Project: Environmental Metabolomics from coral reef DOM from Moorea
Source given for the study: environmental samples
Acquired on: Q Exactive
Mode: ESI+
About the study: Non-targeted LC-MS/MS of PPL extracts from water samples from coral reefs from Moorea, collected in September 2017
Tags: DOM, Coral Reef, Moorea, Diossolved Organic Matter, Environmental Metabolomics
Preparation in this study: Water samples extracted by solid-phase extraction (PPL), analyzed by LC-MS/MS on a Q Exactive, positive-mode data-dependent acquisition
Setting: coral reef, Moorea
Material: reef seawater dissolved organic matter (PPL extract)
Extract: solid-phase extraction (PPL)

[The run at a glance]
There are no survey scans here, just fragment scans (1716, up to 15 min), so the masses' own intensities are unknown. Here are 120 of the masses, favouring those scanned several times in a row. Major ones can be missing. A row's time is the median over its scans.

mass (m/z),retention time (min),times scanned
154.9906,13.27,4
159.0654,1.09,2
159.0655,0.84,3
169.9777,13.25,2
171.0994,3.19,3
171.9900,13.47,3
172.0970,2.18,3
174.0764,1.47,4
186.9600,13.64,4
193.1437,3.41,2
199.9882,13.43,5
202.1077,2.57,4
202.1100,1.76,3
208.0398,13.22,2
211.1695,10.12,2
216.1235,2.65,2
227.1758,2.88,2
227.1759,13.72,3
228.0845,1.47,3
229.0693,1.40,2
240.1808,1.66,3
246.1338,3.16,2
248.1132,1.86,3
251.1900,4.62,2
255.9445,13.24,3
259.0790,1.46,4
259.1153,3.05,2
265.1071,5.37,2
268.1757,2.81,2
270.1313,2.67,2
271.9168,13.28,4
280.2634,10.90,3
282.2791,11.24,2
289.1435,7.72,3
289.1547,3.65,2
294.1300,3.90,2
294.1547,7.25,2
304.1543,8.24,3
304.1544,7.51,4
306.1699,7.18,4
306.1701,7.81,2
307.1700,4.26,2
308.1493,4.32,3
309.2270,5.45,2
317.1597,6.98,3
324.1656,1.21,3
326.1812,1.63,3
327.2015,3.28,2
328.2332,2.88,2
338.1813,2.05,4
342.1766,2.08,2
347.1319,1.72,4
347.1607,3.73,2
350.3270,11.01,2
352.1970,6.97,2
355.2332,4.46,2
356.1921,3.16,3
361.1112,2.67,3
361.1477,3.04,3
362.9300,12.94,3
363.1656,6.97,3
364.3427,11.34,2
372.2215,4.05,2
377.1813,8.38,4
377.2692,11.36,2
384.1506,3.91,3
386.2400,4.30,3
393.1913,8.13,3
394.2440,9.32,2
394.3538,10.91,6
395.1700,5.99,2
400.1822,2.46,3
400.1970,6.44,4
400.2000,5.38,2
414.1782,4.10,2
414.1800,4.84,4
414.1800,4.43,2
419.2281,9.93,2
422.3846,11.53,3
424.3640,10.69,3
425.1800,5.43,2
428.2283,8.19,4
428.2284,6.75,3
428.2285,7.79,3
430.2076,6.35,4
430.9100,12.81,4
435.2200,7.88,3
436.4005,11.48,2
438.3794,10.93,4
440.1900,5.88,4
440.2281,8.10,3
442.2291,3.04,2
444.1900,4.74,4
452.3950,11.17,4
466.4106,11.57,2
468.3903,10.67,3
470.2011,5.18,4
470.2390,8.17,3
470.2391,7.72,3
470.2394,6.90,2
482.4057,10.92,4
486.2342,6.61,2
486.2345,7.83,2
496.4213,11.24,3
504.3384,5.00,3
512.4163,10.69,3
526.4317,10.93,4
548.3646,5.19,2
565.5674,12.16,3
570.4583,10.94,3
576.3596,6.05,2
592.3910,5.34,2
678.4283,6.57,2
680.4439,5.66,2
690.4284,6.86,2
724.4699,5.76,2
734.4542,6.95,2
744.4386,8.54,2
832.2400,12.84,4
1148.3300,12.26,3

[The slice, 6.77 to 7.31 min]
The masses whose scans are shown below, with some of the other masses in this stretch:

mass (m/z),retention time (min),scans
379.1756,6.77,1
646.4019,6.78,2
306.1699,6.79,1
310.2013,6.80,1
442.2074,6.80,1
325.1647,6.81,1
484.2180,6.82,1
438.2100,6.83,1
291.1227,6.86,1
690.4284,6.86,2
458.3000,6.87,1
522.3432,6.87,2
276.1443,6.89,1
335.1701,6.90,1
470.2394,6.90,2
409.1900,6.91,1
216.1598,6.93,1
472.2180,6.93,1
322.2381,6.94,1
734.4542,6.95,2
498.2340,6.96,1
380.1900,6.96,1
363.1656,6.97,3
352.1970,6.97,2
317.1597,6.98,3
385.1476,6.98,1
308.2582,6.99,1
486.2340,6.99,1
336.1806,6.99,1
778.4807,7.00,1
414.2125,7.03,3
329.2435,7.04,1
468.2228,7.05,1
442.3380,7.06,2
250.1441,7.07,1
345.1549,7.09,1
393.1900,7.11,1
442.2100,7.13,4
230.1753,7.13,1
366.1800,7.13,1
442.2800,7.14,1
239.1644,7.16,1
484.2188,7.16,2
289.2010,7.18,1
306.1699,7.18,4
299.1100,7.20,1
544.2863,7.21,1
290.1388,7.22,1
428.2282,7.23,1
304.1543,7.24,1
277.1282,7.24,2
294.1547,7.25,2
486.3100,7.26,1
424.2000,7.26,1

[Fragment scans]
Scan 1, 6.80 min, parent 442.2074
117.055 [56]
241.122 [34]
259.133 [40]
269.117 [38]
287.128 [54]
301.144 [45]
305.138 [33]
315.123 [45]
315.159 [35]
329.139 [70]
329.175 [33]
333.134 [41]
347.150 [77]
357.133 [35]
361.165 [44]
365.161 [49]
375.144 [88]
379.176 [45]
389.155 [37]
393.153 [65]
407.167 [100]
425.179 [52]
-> C21H32NO9+; most likely C21H28O9 as [M+NH4]+. No structure assigned. Confidence 0.96.
Peaks:
- 379.176 = C20H27O7+ loss of CH5NO2
- 375.144 = C20H23O7+
- 365.161 = C19H25O7+ loss of C2H7NO2
- 361.165 = C20H25O6+
- 357.133 = C20H21O6+
- 347.150 = C19H23O6+
- 333.134 = C18H21O6+
- 329.175 = C20H25O4+
- 329.139 = C19H21O5+
- 315.159 = C19H23O4+
- 315.123 = C18H19O5+
- 305.138 = C17H21O5+
- 301.144 = C18H21O4+
- 259.133 = C16H19O3+
- 241.122 = C16H17O2+
- 117.055 = C5H9O3+

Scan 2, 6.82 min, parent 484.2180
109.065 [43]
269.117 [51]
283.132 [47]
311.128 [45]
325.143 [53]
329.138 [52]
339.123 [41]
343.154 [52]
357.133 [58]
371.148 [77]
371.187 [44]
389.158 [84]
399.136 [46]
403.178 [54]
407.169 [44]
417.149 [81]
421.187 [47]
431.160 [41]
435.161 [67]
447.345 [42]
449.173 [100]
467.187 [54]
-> The ion is C23H34NO10+. This scan alone may not settle the call.

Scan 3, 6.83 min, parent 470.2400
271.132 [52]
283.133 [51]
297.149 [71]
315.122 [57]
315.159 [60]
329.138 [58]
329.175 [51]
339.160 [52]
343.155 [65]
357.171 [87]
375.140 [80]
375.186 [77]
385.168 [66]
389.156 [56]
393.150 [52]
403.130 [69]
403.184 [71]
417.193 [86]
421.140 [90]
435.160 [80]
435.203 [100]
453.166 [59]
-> The ion is C23H36NO9+.

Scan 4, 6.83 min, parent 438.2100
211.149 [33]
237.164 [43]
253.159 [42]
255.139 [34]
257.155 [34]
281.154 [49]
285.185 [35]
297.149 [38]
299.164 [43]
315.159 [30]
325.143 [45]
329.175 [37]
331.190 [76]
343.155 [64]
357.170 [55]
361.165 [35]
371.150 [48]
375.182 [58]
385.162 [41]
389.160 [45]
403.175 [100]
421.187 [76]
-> Not annotated.

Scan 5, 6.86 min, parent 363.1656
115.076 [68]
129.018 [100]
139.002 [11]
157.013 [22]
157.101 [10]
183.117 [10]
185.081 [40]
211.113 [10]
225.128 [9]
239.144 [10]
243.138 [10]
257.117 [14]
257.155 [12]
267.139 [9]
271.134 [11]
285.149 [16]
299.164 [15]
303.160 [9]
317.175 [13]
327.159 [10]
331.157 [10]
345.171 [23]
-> C16H27O9+; most likely C16H26O9 as [M+H]+. No structure assigned. Confidence 0.93. Likely class: Carboxylic acids and derivatives. This scan alone may not settle the call.
Peaks:
- 211.113 = C15H15O+
- 185.081 = C9H13O4+
- 183.117 = C14H15+
- 157.101 = C12H13+
- 157.013 = C6H5O5+
- 129.018 = C5H5O4+
- 115.076 = C6H11O2+

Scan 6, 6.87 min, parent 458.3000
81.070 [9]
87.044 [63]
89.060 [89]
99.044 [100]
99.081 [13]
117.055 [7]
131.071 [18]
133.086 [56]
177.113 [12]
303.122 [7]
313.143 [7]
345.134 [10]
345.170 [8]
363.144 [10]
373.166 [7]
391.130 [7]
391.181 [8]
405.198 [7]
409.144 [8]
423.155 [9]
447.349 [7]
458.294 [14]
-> Low-mass fragments fit 133.086 C6H13O3+, 131.071 C6H11O3+, 117.055 C5H9O3+, 99.081 C6H11O+, 99.044 C5H7O2+, 89.060 C4H9O2+, 87.044 C4H7O2+, 81.070 C6H9+. Often a marker: 133.086 (polyethylene glycol unit), 89.060 (polyethylene glycol unit); isomers are possible.

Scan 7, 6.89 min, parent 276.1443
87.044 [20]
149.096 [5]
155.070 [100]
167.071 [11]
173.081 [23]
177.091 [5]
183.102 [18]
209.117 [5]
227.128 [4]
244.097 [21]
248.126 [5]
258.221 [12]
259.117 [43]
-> C12H22NO6+; most likely C12H18O6 as [M+NH4]+. No structure assigned. Confidence 0.90.
Peaks:
- 183.102 = C10H15O3+ loss of C2H7NO3
- 177.091 = C11H13O2+
- 173.081 = C8H13O4+
- 167.071 = C9H11O3+
- 155.070 = C8H11O3+
- 149.096 = C10H13O+
- 87.044 = C4H7O2+

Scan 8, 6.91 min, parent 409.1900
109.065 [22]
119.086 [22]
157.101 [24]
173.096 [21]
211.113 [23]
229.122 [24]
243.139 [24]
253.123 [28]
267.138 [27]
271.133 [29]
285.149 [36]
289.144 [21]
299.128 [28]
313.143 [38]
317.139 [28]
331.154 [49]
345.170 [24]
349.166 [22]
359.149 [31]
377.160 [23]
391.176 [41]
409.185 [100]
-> Likely calcium adduct ion: CaC17H36NO5Cl+. Confidence 0.80.

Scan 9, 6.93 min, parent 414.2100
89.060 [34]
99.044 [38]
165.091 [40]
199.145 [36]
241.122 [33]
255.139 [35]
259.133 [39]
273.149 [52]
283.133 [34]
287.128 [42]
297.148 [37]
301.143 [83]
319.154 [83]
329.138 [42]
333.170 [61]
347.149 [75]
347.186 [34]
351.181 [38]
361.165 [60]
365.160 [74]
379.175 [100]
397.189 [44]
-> Low-mass fragments fit 165.091 C10H13O2+, 99.044 C5H7O2+, 89.060 C4H9O2+. Often a marker: 89.060 (polyethylene glycol unit); isomers are possible.

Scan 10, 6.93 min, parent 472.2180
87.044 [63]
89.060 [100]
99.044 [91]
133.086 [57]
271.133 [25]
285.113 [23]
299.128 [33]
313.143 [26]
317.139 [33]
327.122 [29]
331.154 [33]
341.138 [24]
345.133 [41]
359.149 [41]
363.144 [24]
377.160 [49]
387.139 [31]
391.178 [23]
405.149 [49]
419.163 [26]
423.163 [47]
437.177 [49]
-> C22H34NO10+; most likely C22H30O10 as [M+NH4]+. No structure assigned. Confidence 0.86.
Peaks:
- 377.160 = C20H25O7+
- 363.144 = C19H23O7+
- 359.149 = C20H23O6+
- 345.133 = C19H21O6+
- 341.138 = C20H21O5+
- 331.154 = C19H23O5+
- 327.122 = C19H19O5+
- 313.143 = C19H21O4+
- 133.086 = C6H13O3+
- 99.044 = C5H7O2+
- 89.060 = C4H9O2+
- 87.044 = C4H7O2+

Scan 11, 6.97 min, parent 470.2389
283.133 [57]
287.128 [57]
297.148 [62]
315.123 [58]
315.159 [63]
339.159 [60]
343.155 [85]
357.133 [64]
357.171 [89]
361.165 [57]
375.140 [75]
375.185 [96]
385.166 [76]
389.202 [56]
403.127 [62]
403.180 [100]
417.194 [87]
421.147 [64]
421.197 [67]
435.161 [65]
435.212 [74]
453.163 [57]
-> C23H36NO9+; most likely C23H32O9 as [M+NH4]+. No structure assigned.

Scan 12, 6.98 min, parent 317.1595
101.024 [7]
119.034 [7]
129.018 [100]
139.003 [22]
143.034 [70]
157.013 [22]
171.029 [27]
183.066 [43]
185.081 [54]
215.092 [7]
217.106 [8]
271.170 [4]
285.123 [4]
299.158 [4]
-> C15H25O7+; most likely C15H24O7 as [M+H]+. No structure assigned. Confidence 0.86. Likely class: Carboxylic acids and derivatives.
Peaks:
- 217.106 = C10H17O5+
- 215.092 = C10H15O5+
- 185.081 = C9H13O4+
- 183.066 = C9H11O4+
- 171.029 = C7H7O5+
- 157.013 = C6H5O5+
- 143.034 = C6H7O4+
- 129.018 = C5H5O4+
- 119.034 = C4H7O4+
- 101.024 = C4H5O3+

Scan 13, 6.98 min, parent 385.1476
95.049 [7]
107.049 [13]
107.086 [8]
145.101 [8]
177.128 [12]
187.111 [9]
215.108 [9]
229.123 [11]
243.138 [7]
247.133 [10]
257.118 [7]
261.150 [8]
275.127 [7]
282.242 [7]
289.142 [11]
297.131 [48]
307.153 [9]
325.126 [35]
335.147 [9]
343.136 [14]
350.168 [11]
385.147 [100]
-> Comes out with scan 5, and the two masses fit one molecule, C16H26O9, as [M+H]+ there and [M+Na]+ here. So this ion is probably C16H26NaO9+.
Peaks:
- 385.147 = C16H26NaO9+ precursor
- 343.136 = C14H24NaO8+ loss of C2H2O
- 325.126 = C14H22NaO7+ loss of C2H4O2
- 297.131 = C13H22NaO6+ loss of C3H4O3
- 289.142 = C15H22NaO4+ loss of CH4O5
- 247.133 = C15H19O3+
- 229.123 = C15H17O2+
- 215.108 = C14H15O2+
- 187.111 = C13H15O+
- 177.128 = C12H17O+
- 145.101 = C11H13+
- 107.086 = C8H11+
- 107.049 = C7H7O+
- 95.049 = C6H7O+

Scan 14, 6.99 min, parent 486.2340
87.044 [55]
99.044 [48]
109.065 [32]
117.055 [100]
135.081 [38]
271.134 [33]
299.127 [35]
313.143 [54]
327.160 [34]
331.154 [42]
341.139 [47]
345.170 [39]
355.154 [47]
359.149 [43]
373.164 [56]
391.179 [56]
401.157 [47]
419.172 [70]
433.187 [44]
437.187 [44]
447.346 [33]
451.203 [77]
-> The ion is C23H36NO10+. This scan alone may not settle the call. Confidence 0.95.
Peaks:
- 433.187 = C23H29O8+ loss of 2 H2O + NH3
- 359.149 = C20H23O6+
- 355.154 = C21H23O5+
- 345.170 = C20H25O5+
- 341.139 = C20H21O5+
- 327.160 = C20H23O4+
- 135.081 = C9H11O+
- 117.055 = C5H9O3+
- 109.065 = C7H9O+
- 99.044 = C5H7O2+
- 87.044 = C4H7O2+

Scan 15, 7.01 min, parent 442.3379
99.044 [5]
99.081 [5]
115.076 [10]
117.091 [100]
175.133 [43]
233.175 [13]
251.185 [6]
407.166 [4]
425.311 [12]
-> [M+NH4]+ of C21H44O8, probably PPG (7), CC(O)COC(C)COC(C)COC(C)COC(C)COC(C)COC(C)CO. Confidence 0.73.
Peaks:
- 425.311 = C21H45O8+ loss of NH3
- 251.185 = C12H27O5+
- 233.175 = C12H25O4+
- 175.133 = C9H19O3+
- 117.091 = C6H13O2+
- 115.076 = C6H11O2+
- 99.081 = C6H11O+
- 99.044 = C5H7O2+
Possible structures for C21H44O8 [M+NH4]+ (probability):
- PPG (7), CC(O)COC(C)COC(C)COC(C)COC(C)COC(C)COC(C)CO (73%)
- CC(O)COCC(C)OCC(C)OCC(C)OCC(C)OCC(C)OCC(C)O (4%)
- something else (23%)

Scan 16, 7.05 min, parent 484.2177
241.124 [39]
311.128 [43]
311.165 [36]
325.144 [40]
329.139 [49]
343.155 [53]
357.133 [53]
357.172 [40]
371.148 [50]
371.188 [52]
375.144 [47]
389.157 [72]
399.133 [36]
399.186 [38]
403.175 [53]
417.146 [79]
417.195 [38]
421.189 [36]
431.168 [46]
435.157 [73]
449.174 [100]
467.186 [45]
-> The ion is C23H34NO10+. This scan alone may not settle the call.

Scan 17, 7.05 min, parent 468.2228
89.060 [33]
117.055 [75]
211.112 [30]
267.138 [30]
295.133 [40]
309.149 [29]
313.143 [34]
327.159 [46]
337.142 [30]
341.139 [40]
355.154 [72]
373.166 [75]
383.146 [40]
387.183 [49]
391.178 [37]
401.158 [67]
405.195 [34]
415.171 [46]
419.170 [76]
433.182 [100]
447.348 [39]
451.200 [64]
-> C23H34NO9+; most likely C23H30O9 as [M+NH4]+. No structure assigned. Confidence 0.96.
Peaks:
- 419.170 = C22H27O8+
- 373.166 = C21H25O6+
- 355.154 = C21H23O5+
- 341.139 = C20H21O5+
- 327.159 = C20H23O4+
- 309.149 = C20H21O3+
- 211.112 = C15H15O+
- 117.055 = C5H9O3+
- 89.060 = C4H9O2+

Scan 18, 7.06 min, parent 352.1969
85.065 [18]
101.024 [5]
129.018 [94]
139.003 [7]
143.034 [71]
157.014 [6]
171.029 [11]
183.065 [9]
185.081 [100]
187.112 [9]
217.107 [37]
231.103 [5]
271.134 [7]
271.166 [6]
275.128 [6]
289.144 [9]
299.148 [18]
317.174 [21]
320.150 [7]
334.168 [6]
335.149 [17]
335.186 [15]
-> C15H30NO8+; most likely C15H26O8 as [M+NH4]+. No structure assigned. This scan alone may not settle the call. Confidence 0.93.
Peaks:
- 217.107 = C10H17O5+
- 187.112 = C13H15O+
- 185.081 = C9H13O4+
- 183.065 = C9H11O4+
- 171.029 = C7H7O5+
- 157.014 = C6H5O5+
- 143.034 = C6H7O4+
- 129.018 = C5H5O4+
- 101.024 = C4H5O3+
- 85.065 = C5H9O+

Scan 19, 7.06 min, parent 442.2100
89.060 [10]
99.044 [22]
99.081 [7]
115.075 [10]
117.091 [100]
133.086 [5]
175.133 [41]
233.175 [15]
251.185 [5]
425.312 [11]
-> Tentative composition C21H32NO9+. Confidence 0.77.
Peaks:
- 251.185 = C12H27O5+
- 233.175 = C12H25O4+
- 175.133 = C9H19O3+
- 133.086 = C6H13O3+
- 117.091 = C6H13O2+
- 115.075 = C6H11O2+
- 99.081 = C6H11O+
- 99.044 = C5H7O2+
- 89.060 = C4H9O2+

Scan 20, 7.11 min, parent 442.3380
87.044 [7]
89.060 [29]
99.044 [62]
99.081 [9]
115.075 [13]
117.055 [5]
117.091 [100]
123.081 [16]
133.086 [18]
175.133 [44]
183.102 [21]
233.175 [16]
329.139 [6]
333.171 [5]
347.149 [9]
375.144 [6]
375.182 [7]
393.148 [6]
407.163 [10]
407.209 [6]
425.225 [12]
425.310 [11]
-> Tentatively PPG (7), CC(O)COC(C)COC(C)COC(C)COC(C)COC(C)COC(C)CO or a related isomer (C21H44O8, [M+NH4]+). Confidence 0.56.
Peaks:
- 425.310 = C21H45O8+ loss of NH3
- 233.175 = C12H25O4+
- 183.102 = C10H15O3+
- 175.133 = C9H19O3+
- 133.086 = C6H13O3+
- 123.081 = C8H11O+
- 117.091 = C6H13O2+
- 117.055 = C5H9O3+
- 115.075 = C6H11O2+
- 99.081 = C6H11O+
- 99.044 = C5H7O2+
- 89.060 = C4H9O2+
- 87.044 = C4H7O2+
Possible structures for C21H44O8 [M+NH4]+ (probability):
- PPG (7), CC(O)COC(C)COC(C)COC(C)COC(C)COC(C)COC(C)CO (8%)
- OCCCOCCCOCCCOCCCOCCCOCCCOCCCO (3%)
- something else (89%)

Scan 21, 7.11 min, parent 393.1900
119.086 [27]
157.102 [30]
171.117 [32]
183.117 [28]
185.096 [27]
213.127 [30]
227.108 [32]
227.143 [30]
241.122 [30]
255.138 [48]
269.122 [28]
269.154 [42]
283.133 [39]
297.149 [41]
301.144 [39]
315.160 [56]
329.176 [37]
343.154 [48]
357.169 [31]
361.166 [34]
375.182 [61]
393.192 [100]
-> C21H29O7+; most likely C21H28O7 as [M+H]+. No structure assigned. Confidence 0.85.
Peaks:
- 393.192 = C21H29O7+ precursor
- 361.166 = C20H25O6+ loss of CH4O
- 357.169 = C21H25O5+ loss of 2 H2O
- 343.154 = C20H23O5+
- 329.176 = C20H25O4+ loss of CH2O2 + H2O
- 315.160 = C19H23O4+ loss of C2H6O3
- 301.144 = C18H21O4+ loss of C3H8O3
- 297.149 = C19H21O3+
- 283.133 = C18H19O3+
- 269.154 = C18H21O2+
- 255.138 = C17H19O2+
- 241.122 = C16H17O2+
- 227.143 = C16H19O+
- 227.108 = C15H15O2+
- 213.127 = C15H17O+
- 185.096 = C13H13O+
- 183.117 = C14H15+
- 171.117 = C13H15+
- 157.102 = C12H13+
- 119.086 = C9H11+

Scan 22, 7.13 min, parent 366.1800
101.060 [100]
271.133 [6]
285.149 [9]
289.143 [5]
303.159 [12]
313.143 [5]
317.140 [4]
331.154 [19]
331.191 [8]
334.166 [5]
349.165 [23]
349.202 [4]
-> Likely metal adduct ion. Confidence 0.50.

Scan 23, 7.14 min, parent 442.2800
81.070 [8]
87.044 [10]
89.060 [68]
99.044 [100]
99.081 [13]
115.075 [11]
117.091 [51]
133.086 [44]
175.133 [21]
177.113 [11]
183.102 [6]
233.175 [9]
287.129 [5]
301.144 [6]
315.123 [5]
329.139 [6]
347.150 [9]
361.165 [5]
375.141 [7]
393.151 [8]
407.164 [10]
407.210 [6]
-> Tentative composition C23H40NO7+. The call may need more than this one scan. Confidence 0.58.
Peaks:
- 233.175 = C12H25O4+
- 183.102 = C10H15O3+
- 177.113 = C8H17O4+
- 175.133 = C9H19O3+
- 133.086 = C6H13O3+
- 117.091 = C6H13O2+
- 115.075 = C6H11O2+
- 99.081 = C6H11O+
- 99.044 = C5H7O2+
- 89.060 = C4H9O2+
- 87.044 = C4H7O2+
- 81.070 = C6H9+

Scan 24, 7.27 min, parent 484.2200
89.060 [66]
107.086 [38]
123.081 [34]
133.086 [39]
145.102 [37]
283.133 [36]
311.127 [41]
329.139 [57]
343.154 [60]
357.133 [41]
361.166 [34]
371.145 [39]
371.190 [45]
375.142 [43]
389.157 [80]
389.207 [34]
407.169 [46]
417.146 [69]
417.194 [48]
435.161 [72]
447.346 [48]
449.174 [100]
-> C23H34NO10+; most likely C23H30O10 as [M+NH4]+. No structure assigned.

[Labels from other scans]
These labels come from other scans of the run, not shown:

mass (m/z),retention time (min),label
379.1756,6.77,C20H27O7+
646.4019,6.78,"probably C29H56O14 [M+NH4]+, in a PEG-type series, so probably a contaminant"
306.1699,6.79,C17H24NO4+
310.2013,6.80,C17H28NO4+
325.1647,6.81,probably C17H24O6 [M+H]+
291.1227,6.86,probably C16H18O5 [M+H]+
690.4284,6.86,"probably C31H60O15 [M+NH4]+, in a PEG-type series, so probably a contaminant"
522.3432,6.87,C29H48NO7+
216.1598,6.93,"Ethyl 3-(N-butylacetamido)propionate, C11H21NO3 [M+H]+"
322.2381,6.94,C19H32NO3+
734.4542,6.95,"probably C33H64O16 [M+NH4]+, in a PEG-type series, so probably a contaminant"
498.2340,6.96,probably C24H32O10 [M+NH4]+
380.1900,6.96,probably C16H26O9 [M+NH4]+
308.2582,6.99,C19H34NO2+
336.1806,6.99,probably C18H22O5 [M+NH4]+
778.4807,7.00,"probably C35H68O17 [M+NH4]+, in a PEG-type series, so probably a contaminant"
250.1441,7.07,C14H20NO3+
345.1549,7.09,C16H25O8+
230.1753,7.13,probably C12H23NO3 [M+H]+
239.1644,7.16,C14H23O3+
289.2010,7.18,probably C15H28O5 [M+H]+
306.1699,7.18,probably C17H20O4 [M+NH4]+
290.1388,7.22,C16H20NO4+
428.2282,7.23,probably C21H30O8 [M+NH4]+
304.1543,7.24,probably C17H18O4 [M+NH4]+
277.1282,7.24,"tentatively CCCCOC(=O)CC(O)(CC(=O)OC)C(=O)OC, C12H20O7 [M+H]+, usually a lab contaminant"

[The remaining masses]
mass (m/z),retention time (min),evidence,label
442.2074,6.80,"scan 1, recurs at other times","probably C21H28O9 [M+NH4]+ (perhaps background, or a peak's tail)"
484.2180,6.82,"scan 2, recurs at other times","probably C23H34NO10+ (perhaps background, or a peak's tail)"
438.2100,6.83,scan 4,unlabelled
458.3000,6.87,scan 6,unlabelled
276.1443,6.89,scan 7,probably C12H18O6 [M+NH4]+
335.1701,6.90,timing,probably [M+H]+ of the molecule that gives 352.1970 (C15H26O8)
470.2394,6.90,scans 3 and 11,probably C23H32O9 [M+NH4]+
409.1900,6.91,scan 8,probably a calcium adduct ion
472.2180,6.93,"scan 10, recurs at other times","probably C22H30O10 [M+NH4]+ (perhaps background, or a peak's tail)"
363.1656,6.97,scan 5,probably C16H26O9 [M+H]+
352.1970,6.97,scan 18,probably C15H26O8 [M+NH4]+
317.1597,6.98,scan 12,probably C15H24O7 [M+H]+
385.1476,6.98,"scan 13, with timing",probably [M+Na]+ of the molecule that gives 363.1656 (C16H26O9)
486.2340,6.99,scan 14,probably C23H36NO10+
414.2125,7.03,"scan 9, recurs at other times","unlabelled (perhaps background, or a peak's tail)"
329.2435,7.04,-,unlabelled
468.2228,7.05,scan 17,probably C23H30O9 [M+NH4]+
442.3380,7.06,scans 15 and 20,"likely PPG (7), C21H44O8 [M+NH4]+, usually a lab contaminant"
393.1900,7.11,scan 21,probably C21H28O7 [M+H]+
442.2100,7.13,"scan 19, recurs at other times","tentatively C21H32NO9+ (perhaps background, or a peak's tail)"
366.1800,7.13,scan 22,probably a metal adduct ion
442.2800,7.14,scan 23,tentatively C23H40NO7+
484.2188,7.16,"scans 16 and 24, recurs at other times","probably C23H30O10 [M+NH4]+ (perhaps background, or a peak's tail)"
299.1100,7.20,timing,"probably [M+Na]+ of the molecule that gives 277.1282 (tentatively CCCCOC(=O)CC(O)(CC(=O)OC)C(=O)OC), usually a lab contaminant"
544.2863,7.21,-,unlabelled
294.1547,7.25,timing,"probably [M+NH4]+ of the molecule that gives 277.1282 (tentatively CCCCOC(=O)CC(O)(CC(=O)OC)C(=O)OC), usually a lab contaminant"
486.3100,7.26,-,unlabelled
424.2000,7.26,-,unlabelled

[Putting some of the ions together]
- At 6.97 min, 2 masses probably come from one molecule, C16H26O9: 363.1656 [M+H]+ and 385.1476 [M+Na]+.
- At 6.97 min, 2 masses probably come from one molecule, C15H26O8: 352.1970 [M+NH4]+ and 335.1701 [M+H]+.
- At 7.24 min, 3 masses probably come from one molecule, tentatively CCCCOC(=O)CC(O)(CC(=O)OC)C(=O)OC (C12H20O7), usually a lab contaminant: 277.1282 [M+H]+, 299.1100 [M+Na]+ and 294.1547 [M+NH4]+.